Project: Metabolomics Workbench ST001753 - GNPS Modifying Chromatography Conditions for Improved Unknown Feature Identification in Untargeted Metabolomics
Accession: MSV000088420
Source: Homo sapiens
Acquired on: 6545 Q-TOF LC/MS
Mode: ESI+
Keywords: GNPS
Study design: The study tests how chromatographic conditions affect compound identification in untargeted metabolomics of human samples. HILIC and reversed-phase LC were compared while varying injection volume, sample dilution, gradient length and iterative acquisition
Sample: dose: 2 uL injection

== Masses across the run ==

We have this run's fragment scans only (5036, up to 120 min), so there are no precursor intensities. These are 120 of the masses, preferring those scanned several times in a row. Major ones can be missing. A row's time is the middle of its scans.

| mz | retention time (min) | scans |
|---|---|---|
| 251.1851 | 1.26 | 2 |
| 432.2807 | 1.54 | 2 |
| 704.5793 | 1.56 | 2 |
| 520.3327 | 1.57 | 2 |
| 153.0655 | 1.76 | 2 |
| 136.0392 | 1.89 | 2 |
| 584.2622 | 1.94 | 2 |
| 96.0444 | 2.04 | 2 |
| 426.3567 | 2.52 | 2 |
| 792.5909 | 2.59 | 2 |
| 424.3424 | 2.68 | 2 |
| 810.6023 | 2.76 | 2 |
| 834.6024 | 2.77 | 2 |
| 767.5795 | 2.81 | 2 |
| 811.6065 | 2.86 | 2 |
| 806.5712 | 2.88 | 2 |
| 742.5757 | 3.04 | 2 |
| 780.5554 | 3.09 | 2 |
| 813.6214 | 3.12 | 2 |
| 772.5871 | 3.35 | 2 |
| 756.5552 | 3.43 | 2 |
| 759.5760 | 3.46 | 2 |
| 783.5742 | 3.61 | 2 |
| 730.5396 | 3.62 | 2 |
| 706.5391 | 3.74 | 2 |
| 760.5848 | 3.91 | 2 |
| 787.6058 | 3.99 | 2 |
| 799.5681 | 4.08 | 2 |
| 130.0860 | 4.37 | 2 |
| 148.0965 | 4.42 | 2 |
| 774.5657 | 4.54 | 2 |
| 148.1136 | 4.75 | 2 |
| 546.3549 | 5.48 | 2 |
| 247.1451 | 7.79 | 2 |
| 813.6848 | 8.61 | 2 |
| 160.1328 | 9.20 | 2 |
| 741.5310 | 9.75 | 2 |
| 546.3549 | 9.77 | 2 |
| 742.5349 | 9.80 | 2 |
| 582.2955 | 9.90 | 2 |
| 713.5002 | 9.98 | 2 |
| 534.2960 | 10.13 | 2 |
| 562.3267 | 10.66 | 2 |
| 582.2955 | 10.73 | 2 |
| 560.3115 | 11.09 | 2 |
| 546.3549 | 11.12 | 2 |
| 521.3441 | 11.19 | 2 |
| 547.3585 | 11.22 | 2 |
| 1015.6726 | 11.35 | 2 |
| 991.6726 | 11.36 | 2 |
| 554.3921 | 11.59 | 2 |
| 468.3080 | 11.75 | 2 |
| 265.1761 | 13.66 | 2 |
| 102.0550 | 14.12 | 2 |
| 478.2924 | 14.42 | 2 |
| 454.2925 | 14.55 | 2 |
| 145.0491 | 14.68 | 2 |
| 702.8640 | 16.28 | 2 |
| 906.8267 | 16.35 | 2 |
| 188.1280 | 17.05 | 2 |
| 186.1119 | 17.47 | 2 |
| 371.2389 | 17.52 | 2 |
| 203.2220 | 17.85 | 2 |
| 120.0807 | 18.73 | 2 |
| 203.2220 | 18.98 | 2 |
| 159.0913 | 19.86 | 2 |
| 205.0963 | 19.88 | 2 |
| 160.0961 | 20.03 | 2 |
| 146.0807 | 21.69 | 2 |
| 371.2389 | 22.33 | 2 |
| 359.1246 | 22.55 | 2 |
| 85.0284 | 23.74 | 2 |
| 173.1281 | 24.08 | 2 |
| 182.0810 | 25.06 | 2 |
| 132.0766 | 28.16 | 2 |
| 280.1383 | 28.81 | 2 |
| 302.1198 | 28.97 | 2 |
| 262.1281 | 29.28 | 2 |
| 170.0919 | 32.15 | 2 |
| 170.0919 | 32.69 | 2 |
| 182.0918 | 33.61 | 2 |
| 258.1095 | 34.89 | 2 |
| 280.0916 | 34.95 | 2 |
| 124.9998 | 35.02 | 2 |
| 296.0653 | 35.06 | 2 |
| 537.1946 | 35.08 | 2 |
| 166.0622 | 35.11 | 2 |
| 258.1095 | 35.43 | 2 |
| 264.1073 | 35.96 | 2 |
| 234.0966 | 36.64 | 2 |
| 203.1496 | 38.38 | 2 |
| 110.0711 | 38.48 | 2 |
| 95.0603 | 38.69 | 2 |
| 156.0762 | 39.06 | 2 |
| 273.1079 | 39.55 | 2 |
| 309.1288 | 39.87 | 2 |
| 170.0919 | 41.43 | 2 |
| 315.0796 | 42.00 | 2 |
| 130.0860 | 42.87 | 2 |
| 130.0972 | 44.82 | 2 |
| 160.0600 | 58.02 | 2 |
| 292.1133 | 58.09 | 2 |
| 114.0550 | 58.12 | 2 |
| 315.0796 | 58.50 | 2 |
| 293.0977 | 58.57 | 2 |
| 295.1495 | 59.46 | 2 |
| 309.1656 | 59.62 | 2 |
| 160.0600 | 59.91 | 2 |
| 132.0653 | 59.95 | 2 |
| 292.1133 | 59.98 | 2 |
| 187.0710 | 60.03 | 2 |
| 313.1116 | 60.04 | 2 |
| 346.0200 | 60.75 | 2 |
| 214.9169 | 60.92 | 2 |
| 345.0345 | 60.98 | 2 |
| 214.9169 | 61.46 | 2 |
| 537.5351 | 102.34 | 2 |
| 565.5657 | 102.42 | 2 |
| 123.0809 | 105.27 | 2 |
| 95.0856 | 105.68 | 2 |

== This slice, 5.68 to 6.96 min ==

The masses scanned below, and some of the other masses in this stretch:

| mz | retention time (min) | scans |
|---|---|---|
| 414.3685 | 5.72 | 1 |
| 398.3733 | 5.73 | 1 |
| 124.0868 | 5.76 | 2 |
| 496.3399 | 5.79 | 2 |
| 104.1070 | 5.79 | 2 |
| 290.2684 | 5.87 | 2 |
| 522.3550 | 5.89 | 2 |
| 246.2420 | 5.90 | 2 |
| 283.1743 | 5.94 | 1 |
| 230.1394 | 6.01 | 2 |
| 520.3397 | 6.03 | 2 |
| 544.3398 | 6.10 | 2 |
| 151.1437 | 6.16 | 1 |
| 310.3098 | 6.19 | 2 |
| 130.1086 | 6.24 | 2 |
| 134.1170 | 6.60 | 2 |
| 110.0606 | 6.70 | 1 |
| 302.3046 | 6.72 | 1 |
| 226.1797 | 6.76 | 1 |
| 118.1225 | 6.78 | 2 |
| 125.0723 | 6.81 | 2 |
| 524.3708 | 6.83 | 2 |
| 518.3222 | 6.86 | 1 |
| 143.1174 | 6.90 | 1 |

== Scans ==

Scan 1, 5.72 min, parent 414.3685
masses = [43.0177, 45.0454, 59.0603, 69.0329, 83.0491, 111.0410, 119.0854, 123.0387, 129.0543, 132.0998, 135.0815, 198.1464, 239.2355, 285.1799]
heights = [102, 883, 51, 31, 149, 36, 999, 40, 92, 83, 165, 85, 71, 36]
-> Tentative formulas, best first: C23H48N3O3+, score 0.54. The first would be C23H47N3O3 as [M+H]+. Under C23H48N3O3+: assigned ions: 239.2355 C16H31O+, 129.0543 C6H9O3+, 119.0854 C9H11+, 83.0491 C5H7O+, 59.0603 C2H7N2+, 43.0177 C2H3O+.

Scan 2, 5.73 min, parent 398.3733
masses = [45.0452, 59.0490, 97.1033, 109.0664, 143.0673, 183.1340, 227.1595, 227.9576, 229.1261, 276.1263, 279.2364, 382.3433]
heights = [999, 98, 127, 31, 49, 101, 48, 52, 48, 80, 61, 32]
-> Fragments with one fitting formula: 59.0490 C3H7O+. Tentative formulas, best first: C23H48N3O2+, score 0.12.

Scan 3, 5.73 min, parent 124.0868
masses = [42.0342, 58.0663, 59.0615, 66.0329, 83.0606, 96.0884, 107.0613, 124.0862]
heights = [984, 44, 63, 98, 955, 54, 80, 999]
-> The ion is C6H10N3+. Confidence 1.00.
Fragment ions:
- m/z 42.0342 C2H4N+ loss of C4H6N2
- m/z 66.0329 C4H4N+ loss of C2H6N2
- m/z 83.0606 C4H7N2+ loss of C2H3N
- m/z 124.0862 precursor

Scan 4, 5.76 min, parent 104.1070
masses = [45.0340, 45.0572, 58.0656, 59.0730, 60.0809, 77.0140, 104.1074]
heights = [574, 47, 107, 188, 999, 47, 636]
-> [M]+, C5H14NO, C[N+](C)(C)CCO, Choline [level 2].
Fragment ions:
- m/z 45.0340 C2H5O+ loss of C3H9N
- m/z 58.0656 C3H8N+ dimethyliminium
- m/z 60.0809 C3H10N+ protonated trimethylamine
- m/z 104.1074 precursor

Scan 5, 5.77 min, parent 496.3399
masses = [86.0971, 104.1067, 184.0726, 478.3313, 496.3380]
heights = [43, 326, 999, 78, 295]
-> LPC 16:0, C24H50NO7P, [M+H]+; lysophosphatidylcholine by its class-specific fragments.
Fragment ions:
- m/z 86.0971 C5H12N+
- m/z 104.1067 C5H14NO+
- m/z 184.0726 C5H15NO4P+
- m/z 496.3380 precursor

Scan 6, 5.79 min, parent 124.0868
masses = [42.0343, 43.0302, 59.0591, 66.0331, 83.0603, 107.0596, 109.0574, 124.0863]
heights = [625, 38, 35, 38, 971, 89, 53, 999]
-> The ion is C6H10N3+. Confidence 1.00.
Fragment ions:
- m/z 42.0343 C2H4N+ loss of C4H6N2
- m/z 83.0603 C4H7N2+ loss of C2H3N
- m/z 107.0596 C6H7N2+ loss of NH3
- m/z 124.0863 precursor

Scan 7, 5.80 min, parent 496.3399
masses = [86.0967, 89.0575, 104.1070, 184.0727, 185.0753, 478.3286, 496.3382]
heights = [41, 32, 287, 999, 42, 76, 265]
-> Fragments are those of a lysophosphatidylcholine. Mass fits LPC 16:0, C24H50NO7P, as [M+H]+. The spectrum gives chain length, not branching or attachment site.
Fragment ions:
- m/z 86.0967 C5H12N+
- m/z 104.1070 C5H14NO+
- m/z 184.0727 C5H15NO4P+
- m/z 478.3286 C24H49NO6P+ loss of H2O
- m/z 496.3382 precursor

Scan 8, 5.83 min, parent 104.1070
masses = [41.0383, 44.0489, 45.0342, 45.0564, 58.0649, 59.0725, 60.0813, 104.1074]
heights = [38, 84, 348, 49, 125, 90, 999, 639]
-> [M]+, C5H14NO, C[N+](C)(C)CCO, Choline [level 2] Regioisomers cannot be ruled out by MS2.
Fragment ions:
- m/z 44.0489 C2H6N+ loss of C3H8O
- m/z 45.0342 C2H5O+ loss of C3H9N
- m/z 58.0649 C3H8N+ dimethyliminium
- m/z 60.0813 C3H10N+ protonated trimethylamine
- m/z 104.1074 precursor

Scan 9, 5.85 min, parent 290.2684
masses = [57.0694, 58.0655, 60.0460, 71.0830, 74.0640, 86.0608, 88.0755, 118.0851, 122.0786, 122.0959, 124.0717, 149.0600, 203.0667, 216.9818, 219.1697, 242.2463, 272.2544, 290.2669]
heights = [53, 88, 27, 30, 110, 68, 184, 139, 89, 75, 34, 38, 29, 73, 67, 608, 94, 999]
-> The ion is C16H36NO3+. Confidence 0.99.
Fragment ions:
- m/z 57.0694 C4H9+
- m/z 58.0655 C3H8N+
- m/z 86.0608 C4H8NO+
- m/z 88.0755 C4H10NO+
- m/z 118.0851 C5H12NO2+ loss of C11H24O
- m/z 122.0959 C8H12N+
- m/z 242.2463 C15H32NO+ loss of CH4O2
- m/z 290.2669 precursor
Chance of each structure for C16H35NO3 [M+H]+:
- N,N-bis(2-hydroxyethyl)dodecan-1-amine oxide, CCCCCCCCCCCC[N+]([O-])(CCO)CCO (0.52)
- not listed (0.48)

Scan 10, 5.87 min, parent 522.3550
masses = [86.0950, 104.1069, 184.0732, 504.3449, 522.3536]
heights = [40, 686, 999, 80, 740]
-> LPC 18:1, C26H52NO7P, [M+H]+; lysophosphatidylcholine by its class-specific fragments.
Fragment ions:
- m/z 104.1069 C5H14NO+
- m/z 184.0732 C5H15NO4P+
- m/z 504.3449 C26H51NO6P+ loss of H2O
- m/z 522.3536 precursor

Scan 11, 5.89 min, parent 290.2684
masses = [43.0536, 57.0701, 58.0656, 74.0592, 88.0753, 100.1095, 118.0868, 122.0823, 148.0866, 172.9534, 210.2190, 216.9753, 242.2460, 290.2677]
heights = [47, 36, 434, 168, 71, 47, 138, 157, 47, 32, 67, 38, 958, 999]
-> The ion is C16H36NO3+. Confidence 0.99. Class: Organonitrogen compounds.
Fragment ions:
- m/z 43.0536 C3H7+
- m/z 58.0656 C3H8N+
- m/z 74.0592 C3H8NO+
- m/z 88.0753 C4H10NO+
- m/z 118.0868 C5H12NO2+ loss of C11H24O
- m/z 242.2460 C15H32NO+ loss of CH4O2
- m/z 290.2677 precursor

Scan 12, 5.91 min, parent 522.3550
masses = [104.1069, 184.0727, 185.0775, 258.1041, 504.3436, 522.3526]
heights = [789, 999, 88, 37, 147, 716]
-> [M+H]+ of LPC 18:1, C26H52NO7P (rule-based lipid annotation).
Fragment ions:
- m/z 104.1069 C5H14NO+
- m/z 184.0727 C5H15NO4P+
- m/z 504.3436 C26H51NO6P+ loss of H2O
- m/z 522.3526 precursor

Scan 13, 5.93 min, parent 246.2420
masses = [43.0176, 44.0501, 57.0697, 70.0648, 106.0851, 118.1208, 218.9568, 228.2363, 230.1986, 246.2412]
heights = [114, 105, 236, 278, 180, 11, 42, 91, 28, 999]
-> Likely formula C14H31NO2 ([M+H]+, ion C14H32NO2+). Confidence 0.93.
Fragment ions:
- m/z 43.0176 C2H3O+
- m/z 44.0501 C2H6N+
- m/z 57.0697 C4H9+ loss of C10H23NO2
- m/z 70.0648 C4H8N+
- m/z 106.0851 C4H12NO2+ loss of C10H20
- m/z 246.2412 precursor
Chance of each structure:
- 2-[decyl(2-hydroxyethyl)amino]ethanol, CCCCCCCCCCN(CCO)CCO as [M+H]+ (0.31)
- Myristic acid, CCCCCCCCCCCCCC(=O)O as [M+NH4]+ (0.10)
- Methyl tridecanoate, CCCCCCCCCCCCC(=O)OC as [M+NH4]+ (0.03)
- not listed (0.56)

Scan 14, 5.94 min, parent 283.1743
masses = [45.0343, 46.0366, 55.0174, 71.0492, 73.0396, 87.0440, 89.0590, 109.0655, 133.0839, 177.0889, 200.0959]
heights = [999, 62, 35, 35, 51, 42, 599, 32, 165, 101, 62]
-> [M+H]+ of C12H26O7: Hexaethylene glycol, OCCOCCOCCOCCOCCOCCO, or an isomer much like it. Confidence 0.94.
Fragment ions:
- m/z 45.0343 C2H5O+
- m/z 87.0440 C4H7O2+
- m/z 89.0590 C4H9O2+ loss of C8H18O5
Chance of each structure for C12H26O7 [M+H]+:
- Hexaethylene glycol, OCCOCCOCCOCCOCCOCCO (0.47)
- not listed (0.53)

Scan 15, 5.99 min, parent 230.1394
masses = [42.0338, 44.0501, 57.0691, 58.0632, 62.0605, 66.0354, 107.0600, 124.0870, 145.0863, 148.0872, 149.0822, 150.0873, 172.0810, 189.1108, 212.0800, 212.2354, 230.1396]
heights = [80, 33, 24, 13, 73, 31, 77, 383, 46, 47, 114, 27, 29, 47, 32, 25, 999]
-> The ion is C12H16N5+. Confidence 0.94.
Fragment ions:
- m/z 42.0338 C2H4N+ loss of C10H12N4
- m/z 44.0501 C2H6N+ loss of C10H10N4
- m/z 57.0691 C4H9+ loss of C8H7N5
- m/z 107.0600 C6H7N2+ loss of C6H9N3
- m/z 124.0870 C6H10N3+ loss of C6H6N2
- m/z 148.0872 C8H10N3+ loss of C4H6N2
- m/z 149.0822 C7H9N4+ loss of C5H7N
- m/z 230.1396 precursor

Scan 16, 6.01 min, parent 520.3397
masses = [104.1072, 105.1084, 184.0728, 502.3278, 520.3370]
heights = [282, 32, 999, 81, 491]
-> [M+H]+ of LPC 18:2, C26H50NO7P (rule-based lipid annotation).
Fragment ions:
- m/z 104.1072 C5H14NO+
- m/z 184.0728 C5H15NO4P+
- m/z 502.3278 C26H49NO6P+ loss of H2O
- m/z 520.3370 precursor

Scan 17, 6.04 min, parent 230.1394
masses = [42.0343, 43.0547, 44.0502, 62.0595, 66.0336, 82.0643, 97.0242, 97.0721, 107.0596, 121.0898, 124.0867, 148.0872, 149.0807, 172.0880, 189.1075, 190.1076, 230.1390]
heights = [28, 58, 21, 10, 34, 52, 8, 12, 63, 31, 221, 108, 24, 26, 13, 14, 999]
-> The ion is C12H16N5+. Confidence 0.94.
Fragment ions:
- m/z 42.0343 C2H4N+ loss of C10H12N4
- m/z 43.0547 C3H7+ loss of C9H9N5
- m/z 44.0502 C2H6N+ loss of C10H10N4
- m/z 66.0336 C4H4N+ loss of C8H12N4
- m/z 82.0643 C5H8N+ loss of C7H8N4
- m/z 107.0596 C6H7N2+ loss of C6H9N3
- m/z 124.0867 C6H10N3+ loss of C6H6N2
- m/z 148.0872 C8H10N3+ loss of C4H6N2
- m/z 190.1076 C9H12N5+ loss of C3H4
- m/z 230.1390 precursor

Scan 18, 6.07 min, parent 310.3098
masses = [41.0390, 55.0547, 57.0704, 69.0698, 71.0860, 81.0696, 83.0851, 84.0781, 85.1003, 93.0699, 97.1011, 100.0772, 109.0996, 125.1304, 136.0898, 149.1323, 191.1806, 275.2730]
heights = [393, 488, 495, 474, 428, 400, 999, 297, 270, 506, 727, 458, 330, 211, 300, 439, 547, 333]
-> The ion is C20H40NO+. Confidence 0.98.
Fragment ions:
- m/z 41.0390 C3H5+
- m/z 55.0547 C4H7+
- m/z 57.0704 C4H9+
- m/z 69.0698 C5H9+
- m/z 71.0860 C5H11+
- m/z 81.0696 C6H9+
- m/z 83.0851 C6H11+
- m/z 85.1003 C6H13+
- m/z 93.0699 C7H9+
- m/z 97.1011 C7H13+
- m/z 149.1323 C11H17+
- m/z 275.2730 C20H35+ loss of H2O + NH3

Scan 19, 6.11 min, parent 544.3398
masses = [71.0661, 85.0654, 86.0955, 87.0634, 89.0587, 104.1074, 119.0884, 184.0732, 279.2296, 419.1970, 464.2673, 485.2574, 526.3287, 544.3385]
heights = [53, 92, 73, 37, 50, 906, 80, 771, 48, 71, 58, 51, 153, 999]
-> Level 3: LPC 20:4 | C28H50NO7P | [M+H]+. Double-bond position and branching are not determined.
Fragment ions:
- m/z 85.0654 C5H9O+
- m/z 86.0955 C5H12N+
- m/z 104.1074 C5H14NO+
- m/z 184.0732 C5H15NO4P+
- m/z 279.2296 C18H31O2+
- m/z 526.3287 C28H49NO6P+ loss of H2O
- m/z 544.3385 precursor

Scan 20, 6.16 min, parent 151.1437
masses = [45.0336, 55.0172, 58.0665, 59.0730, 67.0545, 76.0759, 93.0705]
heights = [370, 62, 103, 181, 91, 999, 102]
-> The ion is C6H19N2O2+. Confidence 1.00.
Fragment ions:
- m/z 45.0336 C2H5O+
- m/z 55.0172 C3H3O+
- m/z 67.0545 C5H7+
- m/z 76.0759 C3H10NO+ loss of C3H9NO

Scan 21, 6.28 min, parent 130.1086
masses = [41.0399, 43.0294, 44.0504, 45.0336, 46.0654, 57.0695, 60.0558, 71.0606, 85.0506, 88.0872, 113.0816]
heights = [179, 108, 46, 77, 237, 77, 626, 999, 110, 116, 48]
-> Likely formula C4H11N5 ([M+H]+, ion C4H12N5+). Confidence 0.96.
Fragment ions:
- m/z 44.0504 C2H6N+ loss of C2H6N4
- m/z 46.0654 C2H8N+ loss of C2H4N4
- m/z 71.0606 C3H7N2+ loss of CH5N3
- m/z 88.0872 C3H10N3+ loss of CH2N2
- m/z 113.0816 C4H9N4+ loss of NH3

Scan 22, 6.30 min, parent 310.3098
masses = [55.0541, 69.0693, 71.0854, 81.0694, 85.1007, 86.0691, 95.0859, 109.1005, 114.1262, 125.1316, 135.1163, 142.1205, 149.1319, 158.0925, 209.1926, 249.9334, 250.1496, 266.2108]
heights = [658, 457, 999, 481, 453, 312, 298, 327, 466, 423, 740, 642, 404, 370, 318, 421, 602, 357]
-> A weak lead: FA 20:1 amide, C20H39NO, [M+H]+. Confidence 0.56.
Fragment ions:
- m/z 55.0541 C4H7+
- m/z 69.0693 C5H9+
- m/z 71.0854 C5H11+
- m/z 81.0694 C6H9+
- m/z 85.1007 C6H13+
- m/z 95.0859 C7H11+
- m/z 109.1005 C8H13+
- m/z 125.1316 C9H17+ loss of C11H23NO
- m/z 135.1163 C10H15+
- m/z 149.1319 C11H17+

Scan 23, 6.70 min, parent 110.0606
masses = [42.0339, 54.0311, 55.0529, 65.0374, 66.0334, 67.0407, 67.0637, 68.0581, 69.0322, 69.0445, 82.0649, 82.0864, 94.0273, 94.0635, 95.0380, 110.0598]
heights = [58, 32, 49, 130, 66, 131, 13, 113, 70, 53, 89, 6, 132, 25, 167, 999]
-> The ion is C6H8NO+. A better scan would help confirm this.

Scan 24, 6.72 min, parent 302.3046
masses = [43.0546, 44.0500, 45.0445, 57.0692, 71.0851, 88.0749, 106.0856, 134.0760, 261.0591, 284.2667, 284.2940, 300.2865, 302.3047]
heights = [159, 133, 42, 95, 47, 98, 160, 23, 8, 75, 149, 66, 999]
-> The ion is C18H40NO2+. Confidence 1.00.
Fragment ions:
- m/z 43.0546 C3H7+
- m/z 57.0692 C4H9+
- m/z 71.0851 C5H11+
- m/z 284.2940 C18H38NO+ loss of H2O
- m/z 302.3047 precursor

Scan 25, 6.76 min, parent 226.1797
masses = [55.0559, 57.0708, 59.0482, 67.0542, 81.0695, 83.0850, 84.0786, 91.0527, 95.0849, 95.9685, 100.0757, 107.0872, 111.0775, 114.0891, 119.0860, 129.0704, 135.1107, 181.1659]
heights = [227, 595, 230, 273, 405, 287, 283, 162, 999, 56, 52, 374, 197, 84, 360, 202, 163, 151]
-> The ion is C13H24NO2+. Confidence 0.95.
Fragment ions:
- m/z 59.0482 C3H7O+ loss of C10H17NO
- m/z 67.0542 C5H7+ loss of C8H17NO2
- m/z 81.0695 C6H9+ loss of C7H15NO2
- m/z 83.0850 C6H11+ loss of C7H13NO2
- m/z 95.0849 C7H11+ loss of C6H13NO2
- m/z 100.0757 C5H10NO+ loss of C8H14O
- m/z 119.0860 C9H11+

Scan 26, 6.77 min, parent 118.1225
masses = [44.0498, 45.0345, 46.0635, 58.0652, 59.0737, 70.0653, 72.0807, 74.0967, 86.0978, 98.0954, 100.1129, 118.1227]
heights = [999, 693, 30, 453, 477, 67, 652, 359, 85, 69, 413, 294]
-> Putatively N,N-Diethylethanolamine (C6H15NO, [M+H]+): CCN(CC)CCO.
Fragment ions:
- m/z 44.0498 C2H6N+ loss of C4H10O
- m/z 58.0652 C3H8N+ loss of C3H8O
- m/z 70.0653 C4H8N+
- m/z 72.0807 C4H10N+ loss of C2H6O
- m/z 74.0967 C4H12N+ loss of C2H4O
- m/z 118.1227 precursor

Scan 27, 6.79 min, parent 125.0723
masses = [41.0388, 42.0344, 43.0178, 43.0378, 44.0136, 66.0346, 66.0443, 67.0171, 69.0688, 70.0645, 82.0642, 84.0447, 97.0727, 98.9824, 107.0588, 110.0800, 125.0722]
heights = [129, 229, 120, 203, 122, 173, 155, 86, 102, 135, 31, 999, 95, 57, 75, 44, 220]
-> The ion is C6H9N2O+. Confidence 0.92.
Fragment ions:
- m/z 41.0388 C3H5+ loss of C3H4N2O
- m/z 42.0344 C2H4N+ loss of C4H5NO
- m/z 43.0178 C2H3O+ loss of C4H6N2
- m/z 44.0136 CH2NO+ loss of C5H7N
- m/z 66.0346 C4H4N+ loss of C2H5NO
- m/z 67.0171 C4H3O+ loss of C2H6N2
- m/z 69.0688 C5H9+ loss of CN2O
- m/z 70.0645 C4H8N+ loss of C2HNO
- m/z 84.0447 C4H6NO+ loss of C2H3N

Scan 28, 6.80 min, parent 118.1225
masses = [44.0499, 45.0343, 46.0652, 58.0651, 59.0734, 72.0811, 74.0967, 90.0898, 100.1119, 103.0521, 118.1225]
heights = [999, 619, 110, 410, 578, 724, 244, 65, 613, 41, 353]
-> C6H15NO, seen as [M+H]+. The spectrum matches N,N-Diethylethanolamine, CCN(CC)CCO (MSI level 2).
Fragment ions:
- m/z 44.0499 C2H6N+ loss of C4H10O
- m/z 45.0343 C2H5O+ loss of C4H11N
- m/z 46.0652 C2H8N+ loss of C4H8O
- m/z 58.0651 C3H8N+ loss of C3H8O
- m/z 72.0811 C4H10N+ loss of C2H6O
- m/z 74.0967 C4H12N+ loss of C2H4O
- m/z 100.1119 C6H14N+ loss of H2O
- m/z 118.1225 precursor

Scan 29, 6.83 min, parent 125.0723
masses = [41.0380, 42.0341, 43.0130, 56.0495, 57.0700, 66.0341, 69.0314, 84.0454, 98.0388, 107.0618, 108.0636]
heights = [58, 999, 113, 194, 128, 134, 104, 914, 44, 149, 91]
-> The ion is C6H9N2O+. Confidence 0.91.
Fragment ions:
- m/z 41.0380 C3H5+ loss of C3H4N2O
- m/z 42.0341 C2H4N+ loss of C4H5NO
- m/z 56.0495 C3H6N+ loss of C3H3NO
- m/z 57.0700 C4H9+ loss of C2N2O
- m/z 66.0341 C4H4N+ loss of C2H5NO

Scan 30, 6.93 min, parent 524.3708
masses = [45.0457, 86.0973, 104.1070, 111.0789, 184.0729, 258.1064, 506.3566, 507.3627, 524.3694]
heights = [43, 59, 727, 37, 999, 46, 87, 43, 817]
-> Fragments are those of a lysophosphatidylcholine. Mass fits LPC 18:0, C26H54NO7P, as [M+H]+.
Fragment ions:
- m/z 104.1070 C5H14NO+
- m/z 184.0729 C5H15NO4P+
- m/z 506.3566 C26H53NO6P+ loss of H2O
- m/z 524.3694 precursor

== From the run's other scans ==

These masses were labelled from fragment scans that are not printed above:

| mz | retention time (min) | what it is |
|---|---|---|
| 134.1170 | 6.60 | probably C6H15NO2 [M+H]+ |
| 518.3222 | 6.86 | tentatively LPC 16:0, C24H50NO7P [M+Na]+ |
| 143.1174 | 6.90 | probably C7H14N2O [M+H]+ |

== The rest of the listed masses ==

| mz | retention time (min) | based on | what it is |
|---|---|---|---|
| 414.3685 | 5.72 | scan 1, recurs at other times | no label (perhaps background, or a peak's tail) |
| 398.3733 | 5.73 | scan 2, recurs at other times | no label (perhaps background, or a peak's tail) |
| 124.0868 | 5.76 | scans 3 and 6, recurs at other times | C6H10N3+ (perhaps background, or a peak's tail) |
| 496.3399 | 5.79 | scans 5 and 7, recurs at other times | LPC 16:0, C24H50NO7P [M+H]+ (perhaps background, or a peak's tail) |
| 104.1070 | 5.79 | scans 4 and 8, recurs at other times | putatively Choline, C5H14NO [M]+ (perhaps background, or a peak's tail) |
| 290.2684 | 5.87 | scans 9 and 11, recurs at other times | C16H36NO3+ (perhaps background, or a peak's tail) |
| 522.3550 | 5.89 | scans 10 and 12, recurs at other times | LPC 18:1, C26H52NO7P [M+H]+ (perhaps background, or a peak's tail) |
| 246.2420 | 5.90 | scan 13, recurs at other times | probably C14H31NO2 [M+H]+ (perhaps background, or a peak's tail) |
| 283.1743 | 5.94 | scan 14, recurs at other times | Hexaethylene glycol or an isomer, C12H26O7 [M+H]+, usually a lab contaminant (perhaps background, or a peak's tail) |
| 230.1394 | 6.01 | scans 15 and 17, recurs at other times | C12H16N5+ (perhaps background, or a peak's tail) |
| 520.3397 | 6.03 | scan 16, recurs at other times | LPC 18:2, C26H50NO7P [M+H]+ (perhaps background, or a peak's tail) |
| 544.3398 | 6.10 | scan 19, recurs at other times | LPC 20:4, C28H50NO7P [M+H]+ (perhaps background, or a peak's tail) |
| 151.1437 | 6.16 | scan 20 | C6H19N2O2+ |
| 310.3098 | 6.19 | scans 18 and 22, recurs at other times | tentatively FA 20:1 amide, C20H39NO [M+H]+ (perhaps background, or a peak's tail) |
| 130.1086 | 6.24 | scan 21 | probably C4H11N5 [M+H]+ |
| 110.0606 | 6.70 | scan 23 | probably C6H8NO+ |
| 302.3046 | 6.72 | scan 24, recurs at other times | C18H40NO2+ (perhaps background, or a peak's tail) |
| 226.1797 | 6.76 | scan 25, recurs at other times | C13H24NO2+ (perhaps background, or a peak's tail) |
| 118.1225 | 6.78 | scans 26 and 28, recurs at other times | putatively N,N-Diethylethanolamine, C6H15NO [M+H]+, usually a lab contaminant (perhaps background, or a peak's tail) |
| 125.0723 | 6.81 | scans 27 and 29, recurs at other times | C6H9N2O+ (perhaps background, or a peak's tail) |
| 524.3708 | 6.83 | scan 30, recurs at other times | LPC 18:0, C26H54NO7P [M+H]+ (perhaps background, or a peak's tail) |